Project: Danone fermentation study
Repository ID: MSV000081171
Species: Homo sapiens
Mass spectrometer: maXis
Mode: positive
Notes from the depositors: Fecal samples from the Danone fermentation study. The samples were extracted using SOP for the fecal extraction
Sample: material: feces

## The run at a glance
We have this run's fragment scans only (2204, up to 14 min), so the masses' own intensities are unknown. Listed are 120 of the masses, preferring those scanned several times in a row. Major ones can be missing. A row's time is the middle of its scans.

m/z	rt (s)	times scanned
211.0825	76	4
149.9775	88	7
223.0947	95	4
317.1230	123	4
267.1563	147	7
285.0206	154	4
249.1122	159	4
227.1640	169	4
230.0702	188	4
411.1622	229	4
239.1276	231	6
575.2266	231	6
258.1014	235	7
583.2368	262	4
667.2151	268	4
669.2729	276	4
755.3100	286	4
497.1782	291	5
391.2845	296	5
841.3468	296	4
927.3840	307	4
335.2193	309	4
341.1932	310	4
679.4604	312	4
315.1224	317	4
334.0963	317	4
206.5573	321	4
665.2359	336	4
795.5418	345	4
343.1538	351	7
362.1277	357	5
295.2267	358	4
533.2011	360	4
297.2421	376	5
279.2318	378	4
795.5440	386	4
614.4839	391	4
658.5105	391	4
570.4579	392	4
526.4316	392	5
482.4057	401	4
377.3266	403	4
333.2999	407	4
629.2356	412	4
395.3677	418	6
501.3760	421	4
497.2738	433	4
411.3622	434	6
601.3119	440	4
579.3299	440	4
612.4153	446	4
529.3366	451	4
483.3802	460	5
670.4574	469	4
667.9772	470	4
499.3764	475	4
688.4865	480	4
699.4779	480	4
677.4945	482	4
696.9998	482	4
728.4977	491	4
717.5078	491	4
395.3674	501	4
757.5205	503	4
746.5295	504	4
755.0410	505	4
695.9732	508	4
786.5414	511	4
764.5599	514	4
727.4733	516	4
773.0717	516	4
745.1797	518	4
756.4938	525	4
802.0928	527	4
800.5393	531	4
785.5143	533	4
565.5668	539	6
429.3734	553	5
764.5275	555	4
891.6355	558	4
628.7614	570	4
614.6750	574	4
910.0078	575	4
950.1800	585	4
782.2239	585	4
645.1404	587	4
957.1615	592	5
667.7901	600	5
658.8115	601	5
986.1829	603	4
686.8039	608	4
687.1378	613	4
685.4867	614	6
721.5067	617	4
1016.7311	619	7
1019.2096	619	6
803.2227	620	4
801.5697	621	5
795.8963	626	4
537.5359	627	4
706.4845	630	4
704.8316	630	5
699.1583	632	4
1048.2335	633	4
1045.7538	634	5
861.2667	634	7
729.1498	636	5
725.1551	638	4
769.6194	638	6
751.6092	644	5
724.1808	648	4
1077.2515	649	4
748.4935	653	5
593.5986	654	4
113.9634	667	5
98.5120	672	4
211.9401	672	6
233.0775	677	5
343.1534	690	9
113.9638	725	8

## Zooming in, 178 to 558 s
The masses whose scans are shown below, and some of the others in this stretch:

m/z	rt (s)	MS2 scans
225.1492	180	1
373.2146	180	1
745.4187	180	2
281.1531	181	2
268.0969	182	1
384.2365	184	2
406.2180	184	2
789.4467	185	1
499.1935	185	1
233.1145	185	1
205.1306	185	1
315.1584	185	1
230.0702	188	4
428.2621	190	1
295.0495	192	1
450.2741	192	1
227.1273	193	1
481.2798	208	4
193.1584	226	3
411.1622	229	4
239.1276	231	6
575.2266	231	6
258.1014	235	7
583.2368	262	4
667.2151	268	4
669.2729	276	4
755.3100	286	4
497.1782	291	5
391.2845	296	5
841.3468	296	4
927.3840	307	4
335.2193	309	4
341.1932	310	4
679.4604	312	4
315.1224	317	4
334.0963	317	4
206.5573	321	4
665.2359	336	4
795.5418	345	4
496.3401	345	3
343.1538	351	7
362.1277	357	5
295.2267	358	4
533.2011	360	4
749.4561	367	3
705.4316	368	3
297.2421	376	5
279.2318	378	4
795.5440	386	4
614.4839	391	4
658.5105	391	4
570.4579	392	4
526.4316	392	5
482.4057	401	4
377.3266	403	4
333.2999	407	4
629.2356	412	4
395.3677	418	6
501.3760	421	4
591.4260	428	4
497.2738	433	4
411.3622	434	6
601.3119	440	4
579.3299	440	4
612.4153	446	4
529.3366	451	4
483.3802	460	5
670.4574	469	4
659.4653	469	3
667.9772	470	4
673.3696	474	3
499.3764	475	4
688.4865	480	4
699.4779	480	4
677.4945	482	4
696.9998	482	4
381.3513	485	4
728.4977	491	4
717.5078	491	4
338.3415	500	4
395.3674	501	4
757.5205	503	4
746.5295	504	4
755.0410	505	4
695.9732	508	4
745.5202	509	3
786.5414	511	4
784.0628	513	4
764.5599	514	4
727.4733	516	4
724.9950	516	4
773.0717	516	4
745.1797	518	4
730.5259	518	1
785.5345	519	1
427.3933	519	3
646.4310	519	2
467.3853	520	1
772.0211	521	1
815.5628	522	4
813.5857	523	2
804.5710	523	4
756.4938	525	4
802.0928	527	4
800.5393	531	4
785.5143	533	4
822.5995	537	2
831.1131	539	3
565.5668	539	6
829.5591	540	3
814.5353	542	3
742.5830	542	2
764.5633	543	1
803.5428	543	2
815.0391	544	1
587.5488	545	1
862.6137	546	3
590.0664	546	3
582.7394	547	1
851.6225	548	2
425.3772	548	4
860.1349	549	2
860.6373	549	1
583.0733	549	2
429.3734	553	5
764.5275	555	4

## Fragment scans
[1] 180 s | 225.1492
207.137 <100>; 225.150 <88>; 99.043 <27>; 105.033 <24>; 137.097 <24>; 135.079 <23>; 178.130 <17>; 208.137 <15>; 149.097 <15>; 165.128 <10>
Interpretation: Precursor loses C2H4O2 to 165.128. Formula candidates: C13H21O3+ 0.84. If right, neutral C13H20O3, [M+H]+. Assuming C13H21O3+: fragments: 207.137 C13H19O2+, 165.128 C11H17O+, 105.033 C7H5O+.

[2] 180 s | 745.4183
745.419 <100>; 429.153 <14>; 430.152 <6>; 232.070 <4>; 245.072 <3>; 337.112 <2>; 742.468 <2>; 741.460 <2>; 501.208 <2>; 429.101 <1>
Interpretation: Best ion formula, uncertain: C32H66NaO17+. This ion alone may not settle the call.

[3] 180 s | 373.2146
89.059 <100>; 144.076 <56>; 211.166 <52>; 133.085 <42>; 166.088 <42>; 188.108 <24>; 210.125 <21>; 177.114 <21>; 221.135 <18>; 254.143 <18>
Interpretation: Low-mass fragments fit 144.076 C5H10N3O2+, 89.059 C4H9O2+. Possible markers: 89.059 (polyethylene glycol unit).

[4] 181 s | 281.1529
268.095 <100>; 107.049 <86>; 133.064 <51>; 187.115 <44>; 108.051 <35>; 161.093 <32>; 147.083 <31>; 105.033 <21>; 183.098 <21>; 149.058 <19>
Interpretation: Composition C19H21O2+; not identified further. This scan alone may not settle the call. Much of the strong signal is not assigned to this ion.

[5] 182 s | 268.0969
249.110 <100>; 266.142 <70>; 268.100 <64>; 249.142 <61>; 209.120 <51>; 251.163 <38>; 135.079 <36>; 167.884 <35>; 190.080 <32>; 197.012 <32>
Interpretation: Best ion formula, uncertain: C16H14NO3+. This scan alone may not settle the call.

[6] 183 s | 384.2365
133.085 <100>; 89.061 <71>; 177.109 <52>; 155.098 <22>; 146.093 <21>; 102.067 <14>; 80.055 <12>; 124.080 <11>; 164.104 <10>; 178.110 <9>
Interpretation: Best ion formula, uncertain: C20H34NO6+. This scan alone may not settle the call. Confidence 0.84.
Assigned peaks: 89.061 = C4H9O2+; 133.085 = C6H13O3+

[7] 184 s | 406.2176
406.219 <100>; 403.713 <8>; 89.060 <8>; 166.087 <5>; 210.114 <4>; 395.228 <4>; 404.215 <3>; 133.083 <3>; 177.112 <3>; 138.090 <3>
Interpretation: Best ion formula, uncertain: C20H33NNaO6+. This ion alone may not settle the call.

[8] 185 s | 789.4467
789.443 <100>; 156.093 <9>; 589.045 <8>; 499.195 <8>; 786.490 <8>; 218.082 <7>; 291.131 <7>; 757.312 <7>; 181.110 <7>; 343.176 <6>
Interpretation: Best ion formula, uncertain: C34H70NaO18+. This ion alone may not settle the call.

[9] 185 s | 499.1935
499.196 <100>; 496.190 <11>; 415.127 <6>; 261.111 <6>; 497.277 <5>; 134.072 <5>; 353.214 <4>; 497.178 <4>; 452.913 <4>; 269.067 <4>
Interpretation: Best ion formula, uncertain: C25H32NaO9+. This ion alone may not settle the call.

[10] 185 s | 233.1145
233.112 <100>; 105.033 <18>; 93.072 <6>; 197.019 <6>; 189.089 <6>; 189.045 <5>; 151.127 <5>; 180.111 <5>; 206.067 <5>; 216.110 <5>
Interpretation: Best ion formula, uncertain: C12H18NaO3+. This scan alone may not settle the call.

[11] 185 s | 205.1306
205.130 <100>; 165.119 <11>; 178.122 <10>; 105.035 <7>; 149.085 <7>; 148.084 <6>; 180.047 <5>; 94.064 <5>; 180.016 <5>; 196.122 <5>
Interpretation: Composition C10H18N2NaO+; not identified further. This scan alone may not settle the call.

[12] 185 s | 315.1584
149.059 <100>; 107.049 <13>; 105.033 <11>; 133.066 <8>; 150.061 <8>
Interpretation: Best ion formula, uncertain: C19H23O4+. Confidence 0.58.
Assigned peaks: 105.033 = C7H5O+; 107.049 = C7H7O+; 149.059 = C9H9O2+ loss of C10H14O2

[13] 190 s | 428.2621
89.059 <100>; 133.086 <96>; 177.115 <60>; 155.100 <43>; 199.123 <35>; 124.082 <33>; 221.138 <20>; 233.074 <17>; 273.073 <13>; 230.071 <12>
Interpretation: Best ion formula, uncertain: C22H38NO7+. This scan alone may not settle the call. Confidence 0.81.
Assigned peaks: 89.059 = C4H9O2+; 133.086 = C6H13O3+; 177.115 = C11H15NO+•; 221.138 = C10H21O5+

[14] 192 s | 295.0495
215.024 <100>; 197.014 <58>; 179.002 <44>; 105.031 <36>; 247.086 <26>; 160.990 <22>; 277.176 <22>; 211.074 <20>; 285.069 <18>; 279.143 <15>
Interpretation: Formula candidates: C11H11N4O4S+ 0.17.

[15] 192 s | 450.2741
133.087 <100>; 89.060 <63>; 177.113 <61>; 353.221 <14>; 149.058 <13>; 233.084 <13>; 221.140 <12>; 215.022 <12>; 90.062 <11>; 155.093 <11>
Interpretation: Low-mass fragments fit 89.060 C4H9O2+. Possible markers: 89.060 (polyethylene glycol unit).

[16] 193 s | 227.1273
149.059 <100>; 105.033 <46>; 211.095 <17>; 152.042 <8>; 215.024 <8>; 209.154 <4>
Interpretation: C12H19O4+; most likely C12H18O4 as [M+H]+. No structure assigned. This scan alone may not settle the call. Confidence 0.74.
Assigned peaks: 105.033 = C7H5O+; 149.059 = C9H9O2+; 211.095 = C11H15O4+ loss of CH4

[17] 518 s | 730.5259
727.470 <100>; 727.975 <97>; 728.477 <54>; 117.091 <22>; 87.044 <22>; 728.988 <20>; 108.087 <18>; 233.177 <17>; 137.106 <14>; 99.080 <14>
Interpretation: Low-mass fragments fit 87.044 C4H7O2+.

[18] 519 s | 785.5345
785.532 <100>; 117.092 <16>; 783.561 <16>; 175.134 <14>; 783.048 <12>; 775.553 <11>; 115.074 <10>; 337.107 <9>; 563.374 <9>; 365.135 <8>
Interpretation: Unknown.

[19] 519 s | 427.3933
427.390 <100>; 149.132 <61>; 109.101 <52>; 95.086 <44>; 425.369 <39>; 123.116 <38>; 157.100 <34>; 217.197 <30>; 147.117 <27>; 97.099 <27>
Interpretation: Formula candidates: C30H51O+ 0.70. Assuming C30H51O+: assigned product ions: 149.132 C11H17+, 147.117 C11H15+, 123.116 C9H15+, 109.101 C8H13+, 95.086 C7H11+.

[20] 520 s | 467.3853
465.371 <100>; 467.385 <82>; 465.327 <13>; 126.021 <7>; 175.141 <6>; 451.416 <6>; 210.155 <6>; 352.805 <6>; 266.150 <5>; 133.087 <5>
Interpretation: Best ion formula, uncertain: C30H52NaO2+. This scan alone may not settle the call.

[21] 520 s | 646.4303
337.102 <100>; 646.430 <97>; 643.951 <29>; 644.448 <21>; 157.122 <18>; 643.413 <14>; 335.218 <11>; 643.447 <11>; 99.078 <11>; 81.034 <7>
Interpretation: Low-mass fragments fit 157.122 C9H17O2+, 81.034 C5H5O+.

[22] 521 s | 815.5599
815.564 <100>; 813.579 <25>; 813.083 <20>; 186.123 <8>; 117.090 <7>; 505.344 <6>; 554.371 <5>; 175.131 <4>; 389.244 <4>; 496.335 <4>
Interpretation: No confident match or formula.

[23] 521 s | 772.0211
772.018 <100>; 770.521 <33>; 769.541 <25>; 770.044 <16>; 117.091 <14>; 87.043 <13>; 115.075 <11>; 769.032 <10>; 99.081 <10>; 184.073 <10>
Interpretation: Low-mass fragments fit 99.081 C6H11O+, 87.043 C4H7O2+.

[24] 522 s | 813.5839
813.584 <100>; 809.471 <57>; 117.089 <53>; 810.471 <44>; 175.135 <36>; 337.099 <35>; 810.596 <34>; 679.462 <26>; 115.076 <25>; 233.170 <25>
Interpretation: Low-mass fragments fit 115.076 C6H11O2+.

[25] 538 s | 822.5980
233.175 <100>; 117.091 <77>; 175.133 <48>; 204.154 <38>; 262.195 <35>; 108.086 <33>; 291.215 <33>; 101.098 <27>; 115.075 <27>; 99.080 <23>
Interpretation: No annotation.

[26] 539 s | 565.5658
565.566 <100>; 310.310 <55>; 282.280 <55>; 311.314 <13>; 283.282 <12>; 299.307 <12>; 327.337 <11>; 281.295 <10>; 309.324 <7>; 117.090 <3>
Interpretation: [M+H]+ of C36H72N2O2; probably N-[2-(hexadecanoylamino)ethyl]octadecanamide, CCCCCCCCCCCCCCCCCC(=O)NCCNC(=O)CCCCCCCCCCCCCCC or a near isomer. Confidence 0.72.
Assigned peaks: 117.090 = C6H13O2+; 281.295 = C18H37N2+; 282.280 = C18H36NO+; 299.307 = C18H39N2O+; 310.310 = C20H40NO+; 327.337 = C20H43N2O+; 565.566 = precursor

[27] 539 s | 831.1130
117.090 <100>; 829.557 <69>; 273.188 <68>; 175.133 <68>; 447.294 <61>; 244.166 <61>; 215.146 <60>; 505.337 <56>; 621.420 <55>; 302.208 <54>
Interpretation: Unassigned.

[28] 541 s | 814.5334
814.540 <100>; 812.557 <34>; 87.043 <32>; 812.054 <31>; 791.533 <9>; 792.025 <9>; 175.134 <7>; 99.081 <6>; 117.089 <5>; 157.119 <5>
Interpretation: Low-mass fragments fit 99.081 C6H11O+, 87.043 C4H7O2+.

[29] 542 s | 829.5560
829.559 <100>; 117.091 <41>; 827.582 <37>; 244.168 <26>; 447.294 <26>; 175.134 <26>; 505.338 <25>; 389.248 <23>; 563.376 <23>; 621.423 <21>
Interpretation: Low-mass fragments fit 117.091 C6H13O2+.

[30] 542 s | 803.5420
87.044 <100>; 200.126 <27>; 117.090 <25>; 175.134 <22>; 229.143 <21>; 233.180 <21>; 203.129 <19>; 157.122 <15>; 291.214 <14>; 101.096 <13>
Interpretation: Best ion formula, uncertain: C48H76NaO8+. This scan alone may not settle the call. Confidence 0.75.
Assigned peaks: 87.044 = C4H7O2+; 101.096 = C6H13O+; 117.090 = C6H13O2+; 157.122 = C9H17O2+; 229.143 = C12H21O4+

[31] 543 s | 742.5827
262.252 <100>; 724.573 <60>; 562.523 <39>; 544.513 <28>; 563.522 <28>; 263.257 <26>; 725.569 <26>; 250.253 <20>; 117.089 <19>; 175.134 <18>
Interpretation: Composition C42H80NO9+; not identified further. This scan alone may not settle the call.

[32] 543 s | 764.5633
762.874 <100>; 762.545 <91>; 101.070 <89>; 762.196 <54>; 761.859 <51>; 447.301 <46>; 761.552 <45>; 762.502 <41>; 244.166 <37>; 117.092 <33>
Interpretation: Composition C42H79NNaO9+; not identified further. This ion alone may not settle the call.

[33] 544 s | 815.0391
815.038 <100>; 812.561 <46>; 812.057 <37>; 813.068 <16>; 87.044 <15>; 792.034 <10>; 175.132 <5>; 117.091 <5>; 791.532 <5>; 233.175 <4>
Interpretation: Low-mass fragments fit 117.091 C6H13O2+, 87.044 C4H7O2+.

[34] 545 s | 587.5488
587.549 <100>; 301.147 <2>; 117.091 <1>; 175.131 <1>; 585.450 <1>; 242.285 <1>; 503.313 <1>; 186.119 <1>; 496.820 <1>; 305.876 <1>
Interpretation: Best ion formula, uncertain: C36H72N2NaO2+. This ion alone may not settle the call.

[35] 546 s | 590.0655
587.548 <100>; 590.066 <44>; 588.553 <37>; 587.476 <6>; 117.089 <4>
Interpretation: Likely inorganic or metal-containing ion. This scan alone may not settle the call. Confidence 0.78.

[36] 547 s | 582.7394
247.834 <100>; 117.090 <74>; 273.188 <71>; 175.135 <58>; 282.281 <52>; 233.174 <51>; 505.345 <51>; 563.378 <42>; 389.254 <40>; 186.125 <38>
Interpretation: No confident match or formula.

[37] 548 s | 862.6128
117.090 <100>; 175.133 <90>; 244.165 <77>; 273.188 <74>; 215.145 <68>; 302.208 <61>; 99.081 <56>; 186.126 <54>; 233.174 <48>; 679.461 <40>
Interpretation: Low-mass fragments fit 99.081 C6H11O+.

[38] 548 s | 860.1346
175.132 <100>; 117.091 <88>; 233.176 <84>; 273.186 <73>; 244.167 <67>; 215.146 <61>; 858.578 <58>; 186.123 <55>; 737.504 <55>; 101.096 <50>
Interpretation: Not annotated.

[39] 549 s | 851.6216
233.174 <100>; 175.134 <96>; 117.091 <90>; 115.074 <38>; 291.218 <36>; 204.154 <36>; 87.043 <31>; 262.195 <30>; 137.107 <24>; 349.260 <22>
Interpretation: Low-mass fragments fit 137.107 C8H13N2+, 117.091 C6H13O2+, 87.043 C4H7O2+.

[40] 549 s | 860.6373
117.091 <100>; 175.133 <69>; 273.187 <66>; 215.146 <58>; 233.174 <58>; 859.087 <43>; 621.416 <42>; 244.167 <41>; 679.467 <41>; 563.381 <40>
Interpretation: Low-mass fragments fit 117.091 C6H13O2+.

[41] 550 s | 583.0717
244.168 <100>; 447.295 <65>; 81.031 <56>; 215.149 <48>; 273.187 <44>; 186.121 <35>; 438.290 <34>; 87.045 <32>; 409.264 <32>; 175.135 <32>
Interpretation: Low-mass fragments fit 87.045 C4H7O2+.

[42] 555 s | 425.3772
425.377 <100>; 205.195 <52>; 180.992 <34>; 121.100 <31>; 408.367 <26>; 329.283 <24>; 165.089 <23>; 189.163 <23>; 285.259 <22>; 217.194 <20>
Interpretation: Composition C30H49O+; not identified further.

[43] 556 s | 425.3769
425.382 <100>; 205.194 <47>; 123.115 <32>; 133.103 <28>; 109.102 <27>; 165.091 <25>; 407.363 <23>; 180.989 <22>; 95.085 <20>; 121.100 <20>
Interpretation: Low-mass fragments fit 121.100 C9H13+, 109.102 C8H13+, 95.085 C7H11+.

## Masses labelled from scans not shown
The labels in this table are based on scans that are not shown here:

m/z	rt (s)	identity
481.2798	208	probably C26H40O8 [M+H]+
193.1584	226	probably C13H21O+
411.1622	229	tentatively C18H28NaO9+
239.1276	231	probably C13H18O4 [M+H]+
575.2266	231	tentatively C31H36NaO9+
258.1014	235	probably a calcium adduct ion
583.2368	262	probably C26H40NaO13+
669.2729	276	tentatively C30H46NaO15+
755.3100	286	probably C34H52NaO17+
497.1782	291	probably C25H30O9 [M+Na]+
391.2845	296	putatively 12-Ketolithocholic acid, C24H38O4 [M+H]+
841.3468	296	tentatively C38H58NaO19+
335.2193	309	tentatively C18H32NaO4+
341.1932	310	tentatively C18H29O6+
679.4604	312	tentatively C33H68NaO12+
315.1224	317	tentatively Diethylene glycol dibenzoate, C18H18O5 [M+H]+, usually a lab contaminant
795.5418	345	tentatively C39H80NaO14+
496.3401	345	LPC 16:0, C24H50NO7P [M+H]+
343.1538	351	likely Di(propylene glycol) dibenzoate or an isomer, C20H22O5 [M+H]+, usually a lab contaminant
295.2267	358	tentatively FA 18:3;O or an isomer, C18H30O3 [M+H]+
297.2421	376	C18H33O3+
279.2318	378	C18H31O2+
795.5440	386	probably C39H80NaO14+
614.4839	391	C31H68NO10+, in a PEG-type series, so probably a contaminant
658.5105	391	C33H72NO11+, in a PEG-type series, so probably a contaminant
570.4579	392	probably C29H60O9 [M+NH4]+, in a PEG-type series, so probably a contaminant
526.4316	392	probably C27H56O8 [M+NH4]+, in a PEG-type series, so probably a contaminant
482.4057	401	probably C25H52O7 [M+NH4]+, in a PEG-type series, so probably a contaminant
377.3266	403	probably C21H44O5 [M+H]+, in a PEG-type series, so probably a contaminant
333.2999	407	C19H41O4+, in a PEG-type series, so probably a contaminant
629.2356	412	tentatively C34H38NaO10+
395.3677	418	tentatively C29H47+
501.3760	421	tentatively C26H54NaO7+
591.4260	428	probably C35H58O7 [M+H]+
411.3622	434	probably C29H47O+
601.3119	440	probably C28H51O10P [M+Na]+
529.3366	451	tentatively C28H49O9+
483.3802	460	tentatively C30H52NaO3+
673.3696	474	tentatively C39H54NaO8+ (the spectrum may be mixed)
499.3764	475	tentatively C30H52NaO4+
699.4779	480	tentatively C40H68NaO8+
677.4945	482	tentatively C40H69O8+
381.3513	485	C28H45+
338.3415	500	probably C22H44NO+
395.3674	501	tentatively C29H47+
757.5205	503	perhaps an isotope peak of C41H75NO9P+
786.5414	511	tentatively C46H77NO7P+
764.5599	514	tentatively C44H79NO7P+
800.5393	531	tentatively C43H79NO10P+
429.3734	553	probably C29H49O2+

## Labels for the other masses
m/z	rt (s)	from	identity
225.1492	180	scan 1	not assigned
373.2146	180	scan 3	not assigned
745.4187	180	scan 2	tentatively C32H66NaO17+
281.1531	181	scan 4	probably C19H21O2+ (the spectrum may be mixed)
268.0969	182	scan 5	tentatively C16H14NO3+
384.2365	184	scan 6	tentatively C20H34NO6+
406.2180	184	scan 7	tentatively C20H33NNaO6+
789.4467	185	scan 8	tentatively C34H70NaO18+
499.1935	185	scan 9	tentatively C25H32NaO9+
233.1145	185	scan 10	tentatively C12H18NaO3+
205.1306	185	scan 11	probably C10H18N2NaO+
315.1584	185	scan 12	tentatively C19H23O4+
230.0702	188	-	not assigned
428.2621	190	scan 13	tentatively C22H38NO7+
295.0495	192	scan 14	not assigned
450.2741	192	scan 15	not assigned
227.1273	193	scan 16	probably C12H18O4 [M+H]+
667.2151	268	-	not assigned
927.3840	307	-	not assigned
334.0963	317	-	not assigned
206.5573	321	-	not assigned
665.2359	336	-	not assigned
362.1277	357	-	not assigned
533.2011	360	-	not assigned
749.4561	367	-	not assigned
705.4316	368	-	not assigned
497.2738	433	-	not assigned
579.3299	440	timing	probably [M+H]+ of the molecule that gives 601.3119 (C28H51O10P)
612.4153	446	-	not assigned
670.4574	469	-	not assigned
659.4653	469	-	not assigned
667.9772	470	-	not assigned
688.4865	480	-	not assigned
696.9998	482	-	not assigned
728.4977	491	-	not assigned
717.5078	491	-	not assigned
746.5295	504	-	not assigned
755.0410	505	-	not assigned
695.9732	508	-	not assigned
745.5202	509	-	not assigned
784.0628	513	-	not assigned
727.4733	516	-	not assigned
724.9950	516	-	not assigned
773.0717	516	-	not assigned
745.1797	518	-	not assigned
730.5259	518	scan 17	not assigned
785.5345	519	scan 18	not assigned
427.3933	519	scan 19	not assigned
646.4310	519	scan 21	not assigned
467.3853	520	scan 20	tentatively C30H52NaO2+
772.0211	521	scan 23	not assigned
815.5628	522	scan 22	not assigned
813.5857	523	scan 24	not assigned
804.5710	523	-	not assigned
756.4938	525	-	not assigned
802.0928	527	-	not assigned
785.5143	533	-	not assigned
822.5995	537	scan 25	not assigned
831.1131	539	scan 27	not assigned
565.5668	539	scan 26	likely N-[2-(hexadecanoylamino)ethyl]octadecanamide or an isomer, C36H72N2O2 [M+H]+, usually a lab contaminant
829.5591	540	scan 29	not assigned
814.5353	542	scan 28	not assigned
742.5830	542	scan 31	probably C42H80NO9+
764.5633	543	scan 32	probably C42H79NNaO9+
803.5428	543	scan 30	tentatively C48H76NaO8+
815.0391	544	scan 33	not assigned
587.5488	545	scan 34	tentatively C36H72N2NaO2+
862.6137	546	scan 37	not assigned
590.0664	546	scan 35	probably an inorganic or metal-containing ion
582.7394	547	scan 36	not assigned
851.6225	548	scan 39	not assigned
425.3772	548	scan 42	probably C30H49O+
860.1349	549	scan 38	not assigned
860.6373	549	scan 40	not assigned
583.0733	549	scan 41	not assigned
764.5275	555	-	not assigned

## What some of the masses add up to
- At 440 s, 2 masses probably come from one molecule, C28H51O10P: 601.3119 [M+Na]+ and 579.3299 [M+H]+.